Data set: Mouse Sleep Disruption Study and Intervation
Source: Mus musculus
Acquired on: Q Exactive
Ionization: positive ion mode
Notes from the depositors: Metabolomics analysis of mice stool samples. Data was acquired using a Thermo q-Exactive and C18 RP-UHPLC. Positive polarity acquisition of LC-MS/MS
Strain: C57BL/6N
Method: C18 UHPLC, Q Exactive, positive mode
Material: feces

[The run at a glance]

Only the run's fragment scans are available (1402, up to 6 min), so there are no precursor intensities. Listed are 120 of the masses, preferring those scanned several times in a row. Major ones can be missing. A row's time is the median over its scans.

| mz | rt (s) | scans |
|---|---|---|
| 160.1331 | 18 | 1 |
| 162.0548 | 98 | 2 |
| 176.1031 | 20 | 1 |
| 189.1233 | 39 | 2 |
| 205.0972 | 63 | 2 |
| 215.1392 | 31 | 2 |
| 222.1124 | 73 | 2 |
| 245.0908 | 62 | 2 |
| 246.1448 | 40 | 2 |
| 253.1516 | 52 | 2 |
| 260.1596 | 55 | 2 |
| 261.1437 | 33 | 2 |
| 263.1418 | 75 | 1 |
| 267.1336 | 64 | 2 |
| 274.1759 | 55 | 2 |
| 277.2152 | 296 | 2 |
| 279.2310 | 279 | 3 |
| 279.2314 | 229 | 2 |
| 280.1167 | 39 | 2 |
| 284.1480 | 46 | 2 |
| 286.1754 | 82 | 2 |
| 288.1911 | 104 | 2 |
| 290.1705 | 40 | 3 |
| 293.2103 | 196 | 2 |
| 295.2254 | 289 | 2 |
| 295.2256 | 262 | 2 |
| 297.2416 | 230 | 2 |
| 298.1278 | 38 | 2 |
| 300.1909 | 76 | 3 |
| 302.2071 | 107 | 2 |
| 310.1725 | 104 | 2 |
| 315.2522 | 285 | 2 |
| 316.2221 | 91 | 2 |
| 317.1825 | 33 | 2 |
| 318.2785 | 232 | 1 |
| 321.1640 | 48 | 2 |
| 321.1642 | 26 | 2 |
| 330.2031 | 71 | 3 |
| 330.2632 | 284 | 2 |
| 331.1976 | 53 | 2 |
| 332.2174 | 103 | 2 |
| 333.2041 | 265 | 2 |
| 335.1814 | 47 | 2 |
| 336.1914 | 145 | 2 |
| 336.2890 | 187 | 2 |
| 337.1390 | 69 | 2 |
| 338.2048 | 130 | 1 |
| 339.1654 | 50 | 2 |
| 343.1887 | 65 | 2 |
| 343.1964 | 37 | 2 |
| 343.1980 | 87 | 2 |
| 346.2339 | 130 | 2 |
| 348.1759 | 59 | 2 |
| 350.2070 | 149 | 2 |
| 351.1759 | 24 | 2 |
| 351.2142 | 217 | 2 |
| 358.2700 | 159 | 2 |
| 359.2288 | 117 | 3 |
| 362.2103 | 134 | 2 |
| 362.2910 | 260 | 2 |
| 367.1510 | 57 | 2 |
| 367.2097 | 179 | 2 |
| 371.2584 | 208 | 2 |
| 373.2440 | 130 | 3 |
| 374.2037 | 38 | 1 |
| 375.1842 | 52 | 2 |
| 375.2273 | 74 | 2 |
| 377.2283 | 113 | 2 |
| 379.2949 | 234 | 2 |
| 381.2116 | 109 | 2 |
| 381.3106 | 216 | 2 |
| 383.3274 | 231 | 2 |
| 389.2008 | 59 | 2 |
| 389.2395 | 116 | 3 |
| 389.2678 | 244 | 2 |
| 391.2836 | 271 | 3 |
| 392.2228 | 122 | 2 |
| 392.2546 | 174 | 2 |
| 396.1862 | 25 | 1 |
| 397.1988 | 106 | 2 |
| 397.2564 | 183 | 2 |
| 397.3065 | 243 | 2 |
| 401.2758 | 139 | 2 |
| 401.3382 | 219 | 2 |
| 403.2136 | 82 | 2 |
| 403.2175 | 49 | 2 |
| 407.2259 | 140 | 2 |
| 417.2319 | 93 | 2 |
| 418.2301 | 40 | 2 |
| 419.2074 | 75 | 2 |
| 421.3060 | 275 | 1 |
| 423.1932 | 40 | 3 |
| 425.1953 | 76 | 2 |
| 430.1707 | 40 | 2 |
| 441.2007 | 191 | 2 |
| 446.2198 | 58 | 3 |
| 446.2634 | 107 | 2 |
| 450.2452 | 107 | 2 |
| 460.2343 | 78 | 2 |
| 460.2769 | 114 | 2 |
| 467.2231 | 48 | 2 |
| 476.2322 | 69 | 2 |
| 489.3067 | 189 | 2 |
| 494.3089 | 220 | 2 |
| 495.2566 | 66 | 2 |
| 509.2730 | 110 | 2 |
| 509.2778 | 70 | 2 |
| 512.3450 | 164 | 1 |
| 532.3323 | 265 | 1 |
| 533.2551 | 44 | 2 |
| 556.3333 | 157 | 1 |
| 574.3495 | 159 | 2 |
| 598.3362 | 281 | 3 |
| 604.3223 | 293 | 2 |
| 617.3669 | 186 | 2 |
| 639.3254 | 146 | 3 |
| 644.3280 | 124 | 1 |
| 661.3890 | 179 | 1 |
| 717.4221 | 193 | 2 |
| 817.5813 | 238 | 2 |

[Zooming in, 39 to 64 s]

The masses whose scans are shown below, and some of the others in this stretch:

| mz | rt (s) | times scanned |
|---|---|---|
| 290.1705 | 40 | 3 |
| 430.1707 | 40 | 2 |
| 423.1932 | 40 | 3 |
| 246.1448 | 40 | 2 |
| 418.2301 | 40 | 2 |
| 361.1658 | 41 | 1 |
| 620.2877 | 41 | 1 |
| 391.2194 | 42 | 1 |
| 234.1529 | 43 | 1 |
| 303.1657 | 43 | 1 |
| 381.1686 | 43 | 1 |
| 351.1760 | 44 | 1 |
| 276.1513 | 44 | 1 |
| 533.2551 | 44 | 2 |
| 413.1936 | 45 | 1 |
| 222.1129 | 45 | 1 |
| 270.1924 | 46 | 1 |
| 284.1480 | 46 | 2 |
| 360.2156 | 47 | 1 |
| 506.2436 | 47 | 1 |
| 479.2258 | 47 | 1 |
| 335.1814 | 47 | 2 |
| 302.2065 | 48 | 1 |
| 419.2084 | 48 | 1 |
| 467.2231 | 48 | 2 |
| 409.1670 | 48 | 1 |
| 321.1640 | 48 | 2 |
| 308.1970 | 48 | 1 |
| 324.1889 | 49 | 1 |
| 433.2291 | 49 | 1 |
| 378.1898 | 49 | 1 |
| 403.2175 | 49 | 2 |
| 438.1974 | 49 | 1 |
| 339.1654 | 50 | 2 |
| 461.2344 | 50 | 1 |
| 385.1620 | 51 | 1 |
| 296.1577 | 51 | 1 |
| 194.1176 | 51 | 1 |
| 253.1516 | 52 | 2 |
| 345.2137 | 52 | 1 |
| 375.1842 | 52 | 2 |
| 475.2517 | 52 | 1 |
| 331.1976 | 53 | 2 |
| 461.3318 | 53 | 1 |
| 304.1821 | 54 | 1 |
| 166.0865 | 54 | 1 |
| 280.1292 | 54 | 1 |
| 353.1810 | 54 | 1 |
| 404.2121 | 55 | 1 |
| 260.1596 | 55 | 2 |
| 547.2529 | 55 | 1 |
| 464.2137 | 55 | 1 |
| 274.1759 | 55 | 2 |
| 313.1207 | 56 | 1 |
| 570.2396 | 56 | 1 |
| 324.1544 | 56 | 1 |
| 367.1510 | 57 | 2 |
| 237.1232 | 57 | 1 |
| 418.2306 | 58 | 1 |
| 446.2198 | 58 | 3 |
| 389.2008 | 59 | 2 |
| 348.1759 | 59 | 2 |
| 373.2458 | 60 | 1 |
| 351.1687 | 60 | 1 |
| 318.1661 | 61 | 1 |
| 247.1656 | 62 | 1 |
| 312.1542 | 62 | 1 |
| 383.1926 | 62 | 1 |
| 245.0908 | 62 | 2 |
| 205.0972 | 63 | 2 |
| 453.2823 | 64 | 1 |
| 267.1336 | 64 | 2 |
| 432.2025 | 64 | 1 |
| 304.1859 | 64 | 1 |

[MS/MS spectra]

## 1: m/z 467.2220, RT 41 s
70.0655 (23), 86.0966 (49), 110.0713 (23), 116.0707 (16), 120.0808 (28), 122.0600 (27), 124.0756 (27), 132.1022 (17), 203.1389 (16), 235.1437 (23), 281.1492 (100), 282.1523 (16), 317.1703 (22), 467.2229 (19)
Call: C18H32N6NaO7+; most likely C18H32N6O7 as [M+Na]+. No structure assigned. Another ion of the same compound would help confirm this. (p = 0.77).
Peaks:
  70.0655 C4H8N+
  86.0966 C5H12N+
  110.0713 C5H8N3+
  116.0707 C5H10NO2+
  122.0600 C7H8NO+
  124.0756 C7H10NO+
  132.1022 C6H14NO2+
  203.1389 C9H19N2O3+
  235.1437 C13H19N2O2+
  467.2229 C18H32N6NaO7+ (precursor)

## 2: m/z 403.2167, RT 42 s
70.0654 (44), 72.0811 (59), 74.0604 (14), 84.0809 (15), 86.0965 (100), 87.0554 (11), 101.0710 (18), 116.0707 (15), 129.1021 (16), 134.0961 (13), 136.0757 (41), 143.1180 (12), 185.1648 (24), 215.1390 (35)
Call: Ion formula probably C17H31N4O7+. (p = 0.74).
Peaks:
  70.0654 C4H8N+
  72.0811 C4H10N+
  74.0604 C3H8NO+
  84.0809 C5H10N+
  86.0965 C5H12N+
  87.0554 C3H7N2O+
  101.0710 C4H9N2O+
  116.0707 C5H10NO2+
  129.1021 C6H13N2O+
  134.0961 C9H12N+
  136.0757 C8H10NO+
  143.1180 C7H15N2O+
  185.1648 C10H21N2O+
  215.1390 C10H19N2O3+

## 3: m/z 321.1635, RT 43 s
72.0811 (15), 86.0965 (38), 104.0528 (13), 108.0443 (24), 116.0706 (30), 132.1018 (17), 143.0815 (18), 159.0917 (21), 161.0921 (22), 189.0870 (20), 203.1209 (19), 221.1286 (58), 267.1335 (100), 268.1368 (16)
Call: C13H25N2O7+; most likely C13H24N2O7 as [M+H]+. No structure assigned. A better scan would help confirm this. (p = 0.82).
Peaks:
  72.0811 C4H10N+
  86.0965 C5H12N+
  108.0443 C6H6NO+
  116.0706 C5H10NO2+
  132.1018 C6H14NO2+
  143.0815 C6H11N2O2+
  159.0917 C10H11N2+
  161.0921 C6H13N2O3+
  189.0870 C7H13N2O4+
  221.1286 C12H17N2O2+
  267.1335 C13H19N2O4+ (3 H2O lost)

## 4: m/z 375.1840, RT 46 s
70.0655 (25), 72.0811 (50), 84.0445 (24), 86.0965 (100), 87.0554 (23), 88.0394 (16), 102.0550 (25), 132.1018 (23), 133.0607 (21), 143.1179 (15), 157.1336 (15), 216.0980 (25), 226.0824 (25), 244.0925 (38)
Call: C15H27N4O7+; most likely C15H26N4O7 as [M+H]+. No structure assigned. A better scan would help confirm this. (p = 0.84).
Peaks:
  70.0655 C4H8N+
  72.0811 C4H10N+
  84.0445 C4H6NO+
  86.0965 C5H12N+
  87.0554 C3H7N2O+
  88.0394 C3H6NO2+
  102.0550 C4H8NO2+
  132.1018 C6H14NO2+
  133.0607 C4H9N2O3+
  143.1179 C7H15N2O+
  157.1336 C8H17N2O+
  216.0980 C8H14N3O4+
  226.0824 C9H12N3O4+
  244.0925 C9H14N3O5+

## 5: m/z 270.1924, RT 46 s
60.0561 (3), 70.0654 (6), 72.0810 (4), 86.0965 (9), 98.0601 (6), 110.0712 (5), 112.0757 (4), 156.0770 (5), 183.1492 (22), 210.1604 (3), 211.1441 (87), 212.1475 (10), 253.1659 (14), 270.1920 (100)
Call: [M+H]+ of C12H23N5O2; a weak lead is cyclo(L-Leu-Arg), CC(C)CC1NC(=O)C(CCCNC(=N)N)NC1=O or something close to it. (p = 0.51).
Candidates for C12H23N5O2 [M+H]+, with the chance of each:
  cyclo(L-Leu-Arg), CC(C)CC1NC(=O)C(CCCNC(=N)N)NC1=O 0.36
  CCC(C)C1NC(=O)C(CCCNC(=N)N)NC1=O (in silico) 0.08
  something else 0.56
Peaks:
  70.0654 C4H8N+
  72.0810 C4H10N+
  86.0965 C5H12N+
  98.0601 C5H8NO+
  110.0712 C5H8N3+
  112.0757 C6H10NO+
  156.0770 C6H10N3O2+
  183.1492 C10H19N2O+ (C2H5N3O lost)
  211.1441 C11H19N2O2+ (CH5N3 lost)
  253.1659 C12H21N4O2+ (NH3 lost)
  270.1920 C12H24N5O2+ (precursor)

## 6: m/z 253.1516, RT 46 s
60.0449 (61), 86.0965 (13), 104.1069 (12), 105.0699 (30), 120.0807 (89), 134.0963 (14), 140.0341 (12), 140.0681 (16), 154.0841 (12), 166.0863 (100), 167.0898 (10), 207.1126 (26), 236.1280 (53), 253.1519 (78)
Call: C11H22N2NaO3+; most likely C11H22N2O3 as [M+Na]+. No structure assigned. (p = 0.74).
Peaks:
  60.0449 C2H6NO+
  86.0965 C5H12N+
  104.1069 C5H14NO+
  105.0699 C8H9+
  134.0963 C9H12N+
  140.0681 C5H11NNaO2+
  154.0841 C6H13NNaO2+ (C5H9NO lost)
  166.0863 C9H12NO2+
  253.1519 C11H22N2NaO3+ (precursor)

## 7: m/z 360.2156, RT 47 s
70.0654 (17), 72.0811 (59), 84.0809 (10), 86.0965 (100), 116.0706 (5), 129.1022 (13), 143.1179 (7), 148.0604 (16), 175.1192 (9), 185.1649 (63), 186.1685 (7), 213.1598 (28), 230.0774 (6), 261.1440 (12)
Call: [M+H]+ of C16H29N3O6; a weak lead is Leu-Val-Glu, CC(C)CC(N)C(=O)NC(C(=O)NC(CCC(=O)O)C(=O)O)C(C)C or something close to it. (p = 0.50).
Candidates for C16H29N3O6 [M+H]+, with the chance of each:
  Leu-Val-Glu, CC(C)CC(N)C(=O)NC(C(=O)NC(CCC(=O)O)C(=O)O)C(C)C 0.08
  Val-Leu-Glu, CC(C)CC(NC(=O)C(N)C(C)C)C(=O)NC(CCC(=O)O)C(=O)O 0.06
  something else 0.86
Peaks:
  70.0654 C4H8N+
  72.0811 C4H10N+
  84.0809 C5H10N+
  86.0965 C5H12N+
  116.0706 C5H10NO2+
  129.1022 C6H13N2O+
  143.1179 C7H15N2O+
  148.0604 C5H10NO4+
  185.1649 C10H21N2O+
  213.1598 C11H21N2O2+
  230.0774 C8H12N3O5+
  261.1440 C11H21N2O5+ (C5H9NO lost)

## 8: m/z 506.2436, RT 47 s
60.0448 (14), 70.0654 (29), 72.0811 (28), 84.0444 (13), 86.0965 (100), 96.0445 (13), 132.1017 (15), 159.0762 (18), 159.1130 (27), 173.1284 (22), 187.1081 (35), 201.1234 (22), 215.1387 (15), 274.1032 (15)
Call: Low-mass fragments fit 159.0762 C6H11N2O3+, 86.0965 C5H12N+, 84.0444 C4H6NO+, 72.0811 C4H10N+, 70.0654 C4H8N+, 60.0448 C2H6NO+. Often a marker: 86.0965 (leucine or isoleucine immonium), 70.0654 (proline immonium); isomers are possible.

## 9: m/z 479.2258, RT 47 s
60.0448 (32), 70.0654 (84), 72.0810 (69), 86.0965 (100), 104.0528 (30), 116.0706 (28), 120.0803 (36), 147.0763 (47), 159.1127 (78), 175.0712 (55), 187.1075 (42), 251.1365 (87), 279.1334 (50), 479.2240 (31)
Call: Low-mass fragments fit 116.0706 C5H10NO2+, 86.0965 C5H12N+, 72.0810 C4H10N+, 70.0654 C4H8N+, 60.0448 C2H6NO+. Often a marker: 86.0965 (leucine or isoleucine immonium), 70.0654 (proline immonium); isomers are possible.

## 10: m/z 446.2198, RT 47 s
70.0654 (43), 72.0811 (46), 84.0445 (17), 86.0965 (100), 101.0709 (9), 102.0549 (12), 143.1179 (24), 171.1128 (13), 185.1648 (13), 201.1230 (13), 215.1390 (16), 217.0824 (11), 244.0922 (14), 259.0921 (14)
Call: Low-mass fragments fit 102.0549 C4H8NO2+, 101.0709 C4H9N2O+, 86.0965 C5H12N+, 84.0445 C4H6NO+, 72.0811 C4H10N+, 70.0654 C4H8N+. Often a marker: 86.0965 (leucine or isoleucine immonium), 84.0445 (glutamate or glutamine fragment), 70.0654 (proline immonium); isomers are possible.

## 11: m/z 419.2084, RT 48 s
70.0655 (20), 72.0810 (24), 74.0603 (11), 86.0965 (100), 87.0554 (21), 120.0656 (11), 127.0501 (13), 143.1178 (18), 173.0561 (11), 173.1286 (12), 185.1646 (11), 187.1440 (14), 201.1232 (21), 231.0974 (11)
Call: Low-mass fragments fit 87.0554 C3H7N2O+, 86.0965 C5H12N+, 74.0603 C3H8NO+, 72.0810 C4H10N+, 70.0655 C4H8N+. Often a marker: 86.0965 (leucine or isoleucine immonium), 70.0655 (proline immonium); isomers are possible.

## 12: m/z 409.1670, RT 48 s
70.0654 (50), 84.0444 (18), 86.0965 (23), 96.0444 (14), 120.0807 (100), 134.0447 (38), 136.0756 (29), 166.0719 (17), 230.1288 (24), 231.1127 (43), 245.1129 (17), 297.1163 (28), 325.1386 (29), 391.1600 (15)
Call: Low-mass fragments fit 86.0965 C5H12N+, 84.0444 C4H6NO+, 70.0654 C4H8N+. Often a marker: 86.0965 (leucine or isoleucine immonium), 84.0444 (glutamate or glutamine fragment), 70.0654 (proline immonium); isomers are possible.

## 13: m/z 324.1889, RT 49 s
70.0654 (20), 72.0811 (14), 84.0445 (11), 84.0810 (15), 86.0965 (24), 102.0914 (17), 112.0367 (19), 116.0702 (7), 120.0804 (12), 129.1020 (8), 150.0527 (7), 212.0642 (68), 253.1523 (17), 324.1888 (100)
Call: Ion formula probably C14H27N3NaO4+. (p = 0.57).
Peaks:
  70.0654 C4H8N+
  72.0811 C4H10N+
  84.0445 C4H6NO+
  84.0810 C5H10N+
  86.0965 C5H12N+
  102.0914 C5H12NO+
  112.0367 C3H7NNaO2+
  116.0702 C5H10NO2+
  129.1020 C6H13N2O+
  150.0527 C6H9NNaO2+
  212.0642 C6H11N3NaO4+
  253.1523 C11H22N2NaO3+ (C3H5NO lost)
  324.1888 C14H27N3NaO4+ (precursor)

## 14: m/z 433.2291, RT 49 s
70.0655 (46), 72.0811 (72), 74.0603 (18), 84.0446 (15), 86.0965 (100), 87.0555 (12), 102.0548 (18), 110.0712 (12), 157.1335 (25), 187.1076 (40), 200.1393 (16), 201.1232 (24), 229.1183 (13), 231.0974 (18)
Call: C18H33N4O8+; most likely C18H32N4O8 as [M+H]+. No structure assigned. A better scan would help confirm this. (p = 0.89).
Peaks:
  70.0655 C4H8N+
  72.0811 C4H10N+
  74.0603 C3H8NO+
  84.0446 C4H6NO+
  86.0965 C5H12N+
  87.0555 C3H7N2O+
  102.0548 C4H8NO2+
  110.0712 C5H8N3+
  157.1335 C8H17N2O+
  187.1076 C8H15N2O3+
  200.1393 C9H18N3O2+
  201.1232 C9H17N2O3+
  229.1183 C10H17N2O4+
  231.0974 C9H15N2O5+

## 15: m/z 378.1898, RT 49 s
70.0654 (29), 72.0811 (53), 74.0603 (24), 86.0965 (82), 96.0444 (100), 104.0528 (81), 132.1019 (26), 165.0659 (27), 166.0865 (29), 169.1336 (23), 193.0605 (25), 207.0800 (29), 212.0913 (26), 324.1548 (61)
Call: Low-mass fragments fit 86.0965 C5H12N+, 74.0603 C3H8NO+, 72.0811 C4H10N+, 70.0654 C4H8N+. Often a marker: 86.0965 (leucine or isoleucine immonium), 70.0654 (proline immonium); isomers are possible.

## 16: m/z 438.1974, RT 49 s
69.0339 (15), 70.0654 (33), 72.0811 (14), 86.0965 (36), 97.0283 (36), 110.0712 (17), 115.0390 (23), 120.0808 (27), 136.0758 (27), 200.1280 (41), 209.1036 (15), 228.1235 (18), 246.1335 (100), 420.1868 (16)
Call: Mass differences fit H2O to 420.1868. Tentative formulas, best first: C18H32NO11+ 0.88. Under C18H32NO11+: assigned product ions: 420.1868 C18H30NO10+, 246.1335 C11H20NO5+, 228.1235 C11H18NO4+, 200.1280 C10H18NO3+, 136.0758 C8H10NO+, 115.0390 C5H7O3+, 97.0283 C5H5O2+, 86.0965 C5H12N+, 72.0811 C4H10N+, 70.0654 C4H8N+, 69.0339 C4H5O+.

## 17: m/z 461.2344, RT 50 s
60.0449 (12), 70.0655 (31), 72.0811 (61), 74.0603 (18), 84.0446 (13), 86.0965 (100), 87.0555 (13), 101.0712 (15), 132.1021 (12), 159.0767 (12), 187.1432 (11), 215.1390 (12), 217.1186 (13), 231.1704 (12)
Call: Low-mass fragments fit 101.0712 C4H9N2O+, 87.0555 C3H7N2O+, 86.0965 C5H12N+, 84.0446 C4H6NO+, 74.0603 C3H8NO+, 72.0811 C4H10N+, 70.0655 C4H8N+, 60.0449 C2H6NO+. Often a marker: 86.0965 (leucine or isoleucine immonium), 70.0655 (proline immonium); isomers are possible.

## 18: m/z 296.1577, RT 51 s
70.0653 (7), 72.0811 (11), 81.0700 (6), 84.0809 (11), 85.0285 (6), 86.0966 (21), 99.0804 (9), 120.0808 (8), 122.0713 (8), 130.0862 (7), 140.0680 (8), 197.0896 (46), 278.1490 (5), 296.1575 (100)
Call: Mass differences fit H2O to 278.1490. Low-mass fragments fit 86.0966 C5H12N+, 85.0285 C4H5O2+, 84.0809 C5H10N+, 81.0700 C6H9+, 72.0811 C4H10N+, 70.0653 C4H8N+. Often a marker: 86.0966 (leucine or isoleucine immonium), 84.0809 (lysine or pipecolate immonium), 70.0653 (proline immonium); isomers are possible. Tentative formulas, best first: C12H23N3NaO4+ 0.13.

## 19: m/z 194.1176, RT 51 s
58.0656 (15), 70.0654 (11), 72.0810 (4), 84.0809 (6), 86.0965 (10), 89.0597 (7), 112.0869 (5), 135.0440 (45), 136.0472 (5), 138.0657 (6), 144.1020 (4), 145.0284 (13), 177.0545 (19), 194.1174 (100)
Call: C11H16NO2+; most likely C11H15NO2 as [M+H]+. No structure assigned. (p = 0.81).
Peaks:
  58.0656 C3H8N+
  70.0654 C4H8N+
  72.0810 C4H10N+
  84.0809 C5H10N+
  86.0965 C5H12N+
  135.0440 C8H7O2+ (C3H9N lost)
  144.1020 C7H14NO2+ (C4H2 lost)
  194.1174 C11H16NO2+ (precursor)

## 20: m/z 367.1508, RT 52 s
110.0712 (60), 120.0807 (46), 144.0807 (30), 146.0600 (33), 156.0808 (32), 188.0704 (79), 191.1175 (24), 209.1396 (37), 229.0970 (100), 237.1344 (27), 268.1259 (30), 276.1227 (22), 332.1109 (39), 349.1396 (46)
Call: C17H23N2O7+; most likely C17H22N2O7 as [M+H]+. No structure assigned. A better scan would help confirm this. (p = 0.88).
Candidates for C17H22N2O7 [M+H]+, with the chance of each:
  1-beta-D-Glucopyranosyl-L-tryptophan, NC(Cc1cn(C2OC(CO)C(O)C(O)C2O)c2ccccc12)C(=O)O 0.07
  Tryptophan 2-C-mannoside, NC(Cc1c(C2OC(CO)C(O)C(O)C2O)[nH]c2ccccc12)C(=O)O 0.05
  something else 0.88
Peaks:
  144.0807 C10H10N+
  146.0600 C9H8NO+
  156.0808 C11H10N+
  188.0704 C11H10NO2+
  191.1175 C11H15N2O+
  229.0970 C13H13N2O2+
  276.1227 C15H18NO4+ (C2H5NO3 lost)
  332.1109 C17H18NO6+ (H2O + NH3 lost)
  349.1396 C17H21N2O6+ (H2O lost)

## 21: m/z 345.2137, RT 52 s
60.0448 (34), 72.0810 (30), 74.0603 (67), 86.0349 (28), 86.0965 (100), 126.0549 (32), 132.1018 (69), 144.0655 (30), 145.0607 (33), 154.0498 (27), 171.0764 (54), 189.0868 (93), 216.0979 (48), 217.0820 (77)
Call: C15H29N4O5+; most likely C15H28N4O5 as [M+H]+. No structure assigned. A better scan would help confirm this. (p = 0.90).
Peaks:
  60.0448 C2H6NO+
  72.0810 C4H10N+
  74.0603 C3H8NO+
  86.0965 C5H12N+
  126.0549 C6H8NO2+
  132.1018 C6H14NO2+
  144.0655 C6H10NO3+
  145.0607 C5H9N2O3+
  154.0498 C7H8NO3+
  171.0764 C7H11N2O3+
  189.0868 C7H13N2O4+
  216.0979 C8H14N3O4+
  217.0820 C8H13N2O5+

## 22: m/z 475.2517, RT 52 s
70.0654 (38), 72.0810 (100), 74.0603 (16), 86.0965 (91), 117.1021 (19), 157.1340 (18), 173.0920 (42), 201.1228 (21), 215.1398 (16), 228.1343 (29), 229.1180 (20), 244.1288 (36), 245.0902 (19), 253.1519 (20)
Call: Low-mass fragments fit 157.1340 C8H17N2O+, 117.1021 C5H13N2O+, 86.0965 C5H12N+, 74.0603 C3H8NO+, 72.0810 C4H10N+, 70.0654 C4H8N+. Often a marker: 86.0965 (leucine or isoleucine immonium), 70.0654 (proline immonium); isomers are possible.

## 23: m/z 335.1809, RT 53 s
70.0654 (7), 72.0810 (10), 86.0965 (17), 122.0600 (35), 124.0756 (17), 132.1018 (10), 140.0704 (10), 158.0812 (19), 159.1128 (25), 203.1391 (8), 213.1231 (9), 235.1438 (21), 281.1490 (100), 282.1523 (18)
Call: C14H27N2O7+; most likely C14H26N2O7 as [M+H]+. No structure assigned. (p = 0.73).
Peaks:
  70.0654 C4H8N+
  72.0810 C4H10N+
  86.0965 C5H12N+
  122.0600 C7H8NO+
  124.0756 C7H10NO+
  132.1018 C6H14NO2+
  140.0704 C7H10NO2+
  158.0812 C7H12NO3+
  159.1128 C7H15N2O2+
  203.1391 C9H19N2O3+
  213.1231 C10H17N2O3+
  235.1438 C13H19N2O2+
  281.1490 C14H21N2O4+ (3 H2O lost)

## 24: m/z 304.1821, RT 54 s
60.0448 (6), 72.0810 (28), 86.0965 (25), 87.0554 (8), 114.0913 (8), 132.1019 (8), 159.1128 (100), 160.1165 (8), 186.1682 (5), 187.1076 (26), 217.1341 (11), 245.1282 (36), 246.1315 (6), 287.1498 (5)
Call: Low-mass fragments fit 87.0554 C3H7N2O+, 86.0965 C5H12N+, 72.0810 C4H10N+, 60.0448 C2H6NO+. Often a marker: 86.0965 (leucine or isoleucine immonium); isomers are possible.

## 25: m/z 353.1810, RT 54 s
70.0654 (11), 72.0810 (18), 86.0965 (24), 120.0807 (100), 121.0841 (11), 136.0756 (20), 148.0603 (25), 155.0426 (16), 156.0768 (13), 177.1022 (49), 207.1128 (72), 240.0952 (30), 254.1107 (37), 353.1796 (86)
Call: Low-mass fragments fit 86.0965 C5H12N+, 72.0810 C4H10N+, 70.0654 C4H8N+. Often a marker: 86.0965 (leucine or isoleucine immonium); isomers are possible. Tentative formulas, best first: C16H25N4O5+ 0.37.

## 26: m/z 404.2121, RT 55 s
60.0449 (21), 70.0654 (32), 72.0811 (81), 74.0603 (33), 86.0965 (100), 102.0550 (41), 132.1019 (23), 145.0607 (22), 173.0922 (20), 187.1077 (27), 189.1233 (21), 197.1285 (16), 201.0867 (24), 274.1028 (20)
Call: Low-mass fragments fit 102.0550 C4H8NO2+, 86.0965 C5H12N+, 74.0603 C3H8NO+, 72.0811 C4H10N+, 70.0654 C4H8N+, 60.0449 C2H6NO+. Often a marker: 86.0965 (leucine or isoleucine immonium), 70.0654 (proline immonium); isomers are possible.

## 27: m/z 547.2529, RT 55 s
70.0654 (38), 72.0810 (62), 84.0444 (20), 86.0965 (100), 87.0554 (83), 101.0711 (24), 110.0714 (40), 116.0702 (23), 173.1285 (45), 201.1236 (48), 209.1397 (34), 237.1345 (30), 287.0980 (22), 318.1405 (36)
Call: C25H35N6O8+; most likely C25H34N6O8 as [M+H]+. No structure assigned. A better scan would help confirm this. (p = 0.77).
Candidates for C25H34N6O8 [M+H]+, with the chance of each:
  CC(C)C(NC(=O)C(N)Cc1cnc[nH]1)C(=O)NC(CCC(=O)O)C(=O)NC(Cc1ccc(O)cc1)C(=O)O (in silico) 0.11
  something else 0.89
Peaks:
  70.0654 C4H8N+
  72.0810 C4H10N+
  84.0444 C4H6NO+
  86.0965 C5H12N+
  87.0554 C3H7N2O+
  101.0711 C4H9N2O+
  110.0714 C5H8N3+
  116.0702 C5H10NO2+
  173.1285 C8H17N2O2+
  201.1236 C9H17N2O3+
  287.0980 C10H15N4O6+
  318.1405 C11H20N5O6+

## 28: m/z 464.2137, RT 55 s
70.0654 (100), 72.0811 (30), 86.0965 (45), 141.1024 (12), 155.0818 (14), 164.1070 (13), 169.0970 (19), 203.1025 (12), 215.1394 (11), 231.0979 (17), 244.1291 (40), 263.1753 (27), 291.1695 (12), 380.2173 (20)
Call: Low-mass fragments fit 86.0965 C5H12N+, 72.0811 C4H10N+, 70.0654 C4H8N+. Often a marker: 86.0965 (leucine or isoleucine immonium), 70.0654 (proline immonium); isomers are possible.

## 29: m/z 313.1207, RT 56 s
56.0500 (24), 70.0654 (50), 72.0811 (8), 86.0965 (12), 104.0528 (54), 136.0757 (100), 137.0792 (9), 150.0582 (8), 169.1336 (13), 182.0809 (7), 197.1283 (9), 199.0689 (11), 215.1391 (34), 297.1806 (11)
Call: C14H21N2O4S+; most likely C14H20N2O4S as [M+H]+. No structure assigned. (p = 0.89).
Candidates for C14H20N2O4S [M+H]+, with the chance of each:
  Methionyl-tyrosine, CSCCC(N)C(=O)NC(Cc1ccc(O)cc1)C(=O)O 0.49
  Tyr-Met, CSCCC(NC(=O)C(N)Cc1ccc(O)cc1)C(=O)O 0.04
  something else 0.47
Peaks:
  56.0500 C3H6N+
  70.0654 C4H8N+
  72.0811 C4H10N+
  86.0965 C5H12N+
  104.0528 C4H10NS+
  136.0757 C8H10NO+
  150.0582 C5H12NO2S+
  169.1336 C9H17N2O+
  182.0809 C9H12NO3+
  197.1283 C10H17N2O2+
  215.1391 C10H19N2O3+ (C4H2OS lost)

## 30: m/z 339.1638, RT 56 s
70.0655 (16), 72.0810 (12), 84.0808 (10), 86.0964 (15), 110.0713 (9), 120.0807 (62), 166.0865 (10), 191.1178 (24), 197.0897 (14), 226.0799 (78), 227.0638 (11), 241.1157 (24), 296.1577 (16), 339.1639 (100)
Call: C13H24N4NaO5+; most likely C13H24N4O5 as [M+Na]+. No structure assigned. (p = 0.77).
Peaks:
  70.0655 C4H8N+
  72.0810 C4H10N+
  84.0808 C5H10N+
  86.0964 C5H12N+
  110.0713 C5H8N3+
  166.0865 C9H12NO2+
  191.1178 C11H15N2O+
  197.0897 C7H14N2NaO3+
  226.0799 C7H13N3NaO4+
  227.0638 C7H12N2NaO5+
  241.1157 C9H18N2NaO4+ (C4H6N2O lost)
  296.1577 C12H23N3NaO4+ (HNCO lost)
  339.1639 C13H24N4NaO5+ (precursor)

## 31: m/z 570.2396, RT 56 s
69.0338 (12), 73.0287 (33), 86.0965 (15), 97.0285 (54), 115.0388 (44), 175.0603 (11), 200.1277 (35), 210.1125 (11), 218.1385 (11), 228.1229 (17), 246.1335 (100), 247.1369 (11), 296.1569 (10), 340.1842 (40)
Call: C23H40NO15+; most likely C23H39NO15 as [M+H]+. No structure assigned. (p = 0.81).
Peaks:
  69.0338 C4H5O+
  73.0287 C3H5O2+
  86.0965 C5H12N+
  97.0285 C5H5O2+
  115.0388 C5H7O3+
  175.0603 C7H11O5+
  200.1277 C10H18NO3+
  210.1125 C11H16NO3+
  218.1385 C10H20NO4+
  228.1229 C11H18NO4+
  246.1335 C11H20NO5+

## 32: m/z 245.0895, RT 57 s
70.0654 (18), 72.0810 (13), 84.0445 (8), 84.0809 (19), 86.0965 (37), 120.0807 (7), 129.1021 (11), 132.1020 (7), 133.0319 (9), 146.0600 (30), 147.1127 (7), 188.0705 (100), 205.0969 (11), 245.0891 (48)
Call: [M+Na]+ of C11H14N2O3; probably Glycyl-phenylalanine, NCC(=O)NC(Cc1ccccc1)C(=O)O or a near isomer. Another ion of the same compound would help confirm this. (p = 0.87).
Peaks:
  70.0654 C4H8N+
  72.0810 C4H10N+
  84.0445 C4H6NO+
  84.0809 C5H10N+
  86.0965 C5H12N+
  146.0600 C9H8NO+ (C2H6NNaO2 lost)
  188.0705 C11H10NO2+
  205.0969 C11H13N2O2+ (HNaO lost)
  245.0891 C11H14N2NaO3+ (precursor)

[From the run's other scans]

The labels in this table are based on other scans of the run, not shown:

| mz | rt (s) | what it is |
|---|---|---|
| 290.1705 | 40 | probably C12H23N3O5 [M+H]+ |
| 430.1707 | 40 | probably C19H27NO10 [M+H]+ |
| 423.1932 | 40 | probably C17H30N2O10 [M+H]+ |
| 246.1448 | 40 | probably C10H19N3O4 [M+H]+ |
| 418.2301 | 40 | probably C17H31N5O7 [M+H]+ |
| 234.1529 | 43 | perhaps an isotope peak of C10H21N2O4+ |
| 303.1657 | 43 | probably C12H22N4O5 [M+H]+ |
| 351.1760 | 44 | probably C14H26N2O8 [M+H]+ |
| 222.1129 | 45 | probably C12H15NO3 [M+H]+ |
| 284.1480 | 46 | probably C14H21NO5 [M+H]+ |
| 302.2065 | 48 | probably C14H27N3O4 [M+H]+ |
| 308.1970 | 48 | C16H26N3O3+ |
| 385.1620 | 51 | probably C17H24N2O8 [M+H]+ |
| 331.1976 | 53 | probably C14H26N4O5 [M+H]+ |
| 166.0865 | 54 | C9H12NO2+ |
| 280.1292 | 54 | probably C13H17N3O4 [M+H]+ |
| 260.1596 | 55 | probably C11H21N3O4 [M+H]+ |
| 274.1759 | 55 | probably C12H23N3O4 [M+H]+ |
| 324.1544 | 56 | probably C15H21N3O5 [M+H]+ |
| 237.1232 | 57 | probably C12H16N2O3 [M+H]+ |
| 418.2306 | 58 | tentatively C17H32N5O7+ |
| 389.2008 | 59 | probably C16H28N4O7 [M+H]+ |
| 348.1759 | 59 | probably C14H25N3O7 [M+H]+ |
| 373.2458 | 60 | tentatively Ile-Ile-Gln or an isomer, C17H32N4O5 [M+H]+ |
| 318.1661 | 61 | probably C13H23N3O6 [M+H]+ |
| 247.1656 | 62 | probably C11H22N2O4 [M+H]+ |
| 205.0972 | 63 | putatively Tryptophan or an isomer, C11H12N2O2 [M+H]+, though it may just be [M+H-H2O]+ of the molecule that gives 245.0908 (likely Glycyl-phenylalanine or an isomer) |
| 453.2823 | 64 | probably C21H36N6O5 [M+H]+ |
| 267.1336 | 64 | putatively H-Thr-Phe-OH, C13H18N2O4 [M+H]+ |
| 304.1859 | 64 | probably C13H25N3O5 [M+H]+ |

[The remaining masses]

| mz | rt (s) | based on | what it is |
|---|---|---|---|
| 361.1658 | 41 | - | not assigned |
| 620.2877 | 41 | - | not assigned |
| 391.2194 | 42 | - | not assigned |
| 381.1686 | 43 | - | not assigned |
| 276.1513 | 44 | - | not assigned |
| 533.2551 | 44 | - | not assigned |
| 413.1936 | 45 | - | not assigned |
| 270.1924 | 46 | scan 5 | tentatively cyclo(L-Leu-Arg) or an isomer, C12H23N5O2 [M+H]+ |
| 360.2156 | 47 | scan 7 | tentatively Leu-Val-Glu or an isomer, C16H29N3O6 [M+H]+ |
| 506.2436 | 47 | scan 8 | not assigned |
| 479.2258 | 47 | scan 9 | not assigned |
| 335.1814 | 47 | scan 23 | probably C14H26N2O7 [M+H]+ |
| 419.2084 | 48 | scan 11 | not assigned |
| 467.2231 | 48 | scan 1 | probably C18H32N6O7 [M+Na]+ |
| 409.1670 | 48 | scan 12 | not assigned |
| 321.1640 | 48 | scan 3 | probably C13H24N2O7 [M+H]+ |
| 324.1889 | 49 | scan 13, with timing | probably [M+Na]+ of the molecule that gives 302.2065 (C14H27N3O4) |
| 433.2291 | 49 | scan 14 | probably C18H32N4O8 [M+H]+ |
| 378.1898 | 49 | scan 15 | not assigned |
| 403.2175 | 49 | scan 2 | tentatively C17H31N4O7+ |
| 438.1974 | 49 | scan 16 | not assigned |
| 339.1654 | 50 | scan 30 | probably C13H24N4O5 [M+Na]+ |
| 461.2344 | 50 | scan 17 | not assigned |
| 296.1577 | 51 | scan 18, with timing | probably [M+Na]+ of the molecule that gives 274.1759 (C12H23N3O4) |
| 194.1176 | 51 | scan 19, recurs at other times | probably C11H15NO2 [M+H]+ (perhaps background, or a peak's tail) |
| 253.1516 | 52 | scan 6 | probably C11H22N2O3 [M+Na]+ |
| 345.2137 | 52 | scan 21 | probably C15H28N4O5 [M+H]+ |
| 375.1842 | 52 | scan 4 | probably C15H26N4O7 [M+H]+ |
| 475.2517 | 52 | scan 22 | not assigned |
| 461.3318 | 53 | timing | probably [2M+H]+ of the molecule that gives 253.1516 (C11H22N2O3) |
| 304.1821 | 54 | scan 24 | not assigned |
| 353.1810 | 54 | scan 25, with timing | probably [M+Na]+ of the molecule that gives 331.1976 (C14H26N4O5) |
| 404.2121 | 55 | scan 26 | not assigned |
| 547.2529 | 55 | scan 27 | probably C25H34N6O8 [M+H]+ |
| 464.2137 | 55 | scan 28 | not assigned |
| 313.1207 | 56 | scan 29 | probably C14H20N2O4S [M+H]+ |
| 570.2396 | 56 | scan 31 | probably C23H39NO15 [M+H]+ |
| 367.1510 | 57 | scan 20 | probably C17H22N2O7 [M+H]+ |
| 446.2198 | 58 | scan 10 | not assigned |
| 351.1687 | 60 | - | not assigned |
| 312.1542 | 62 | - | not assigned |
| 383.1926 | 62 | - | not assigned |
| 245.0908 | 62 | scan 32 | likely Glycyl-phenylalanine or an isomer, C11H14N2O3 [M+Na]+ |
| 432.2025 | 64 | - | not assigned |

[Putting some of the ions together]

- At 48 s, 2 masses probably come from one molecule, C14H27N3O4: 302.2065 [M+H]+ and 324.1889 [M+Na]+.
- At 52 s, 2 masses probably come from one molecule, C11H22N2O3: 253.1516 [M+Na]+ and 461.3318 [2M+H]+.
- At 53 s, 2 masses probably come from one molecule, C14H26N4O5: 331.1976 [M+H]+ and 353.1810 [M+Na]+.
- At 55 s, 2 masses probably come from one molecule, C12H23N3O4: 274.1759 [M+H]+ and 296.1577 [M+Na]+.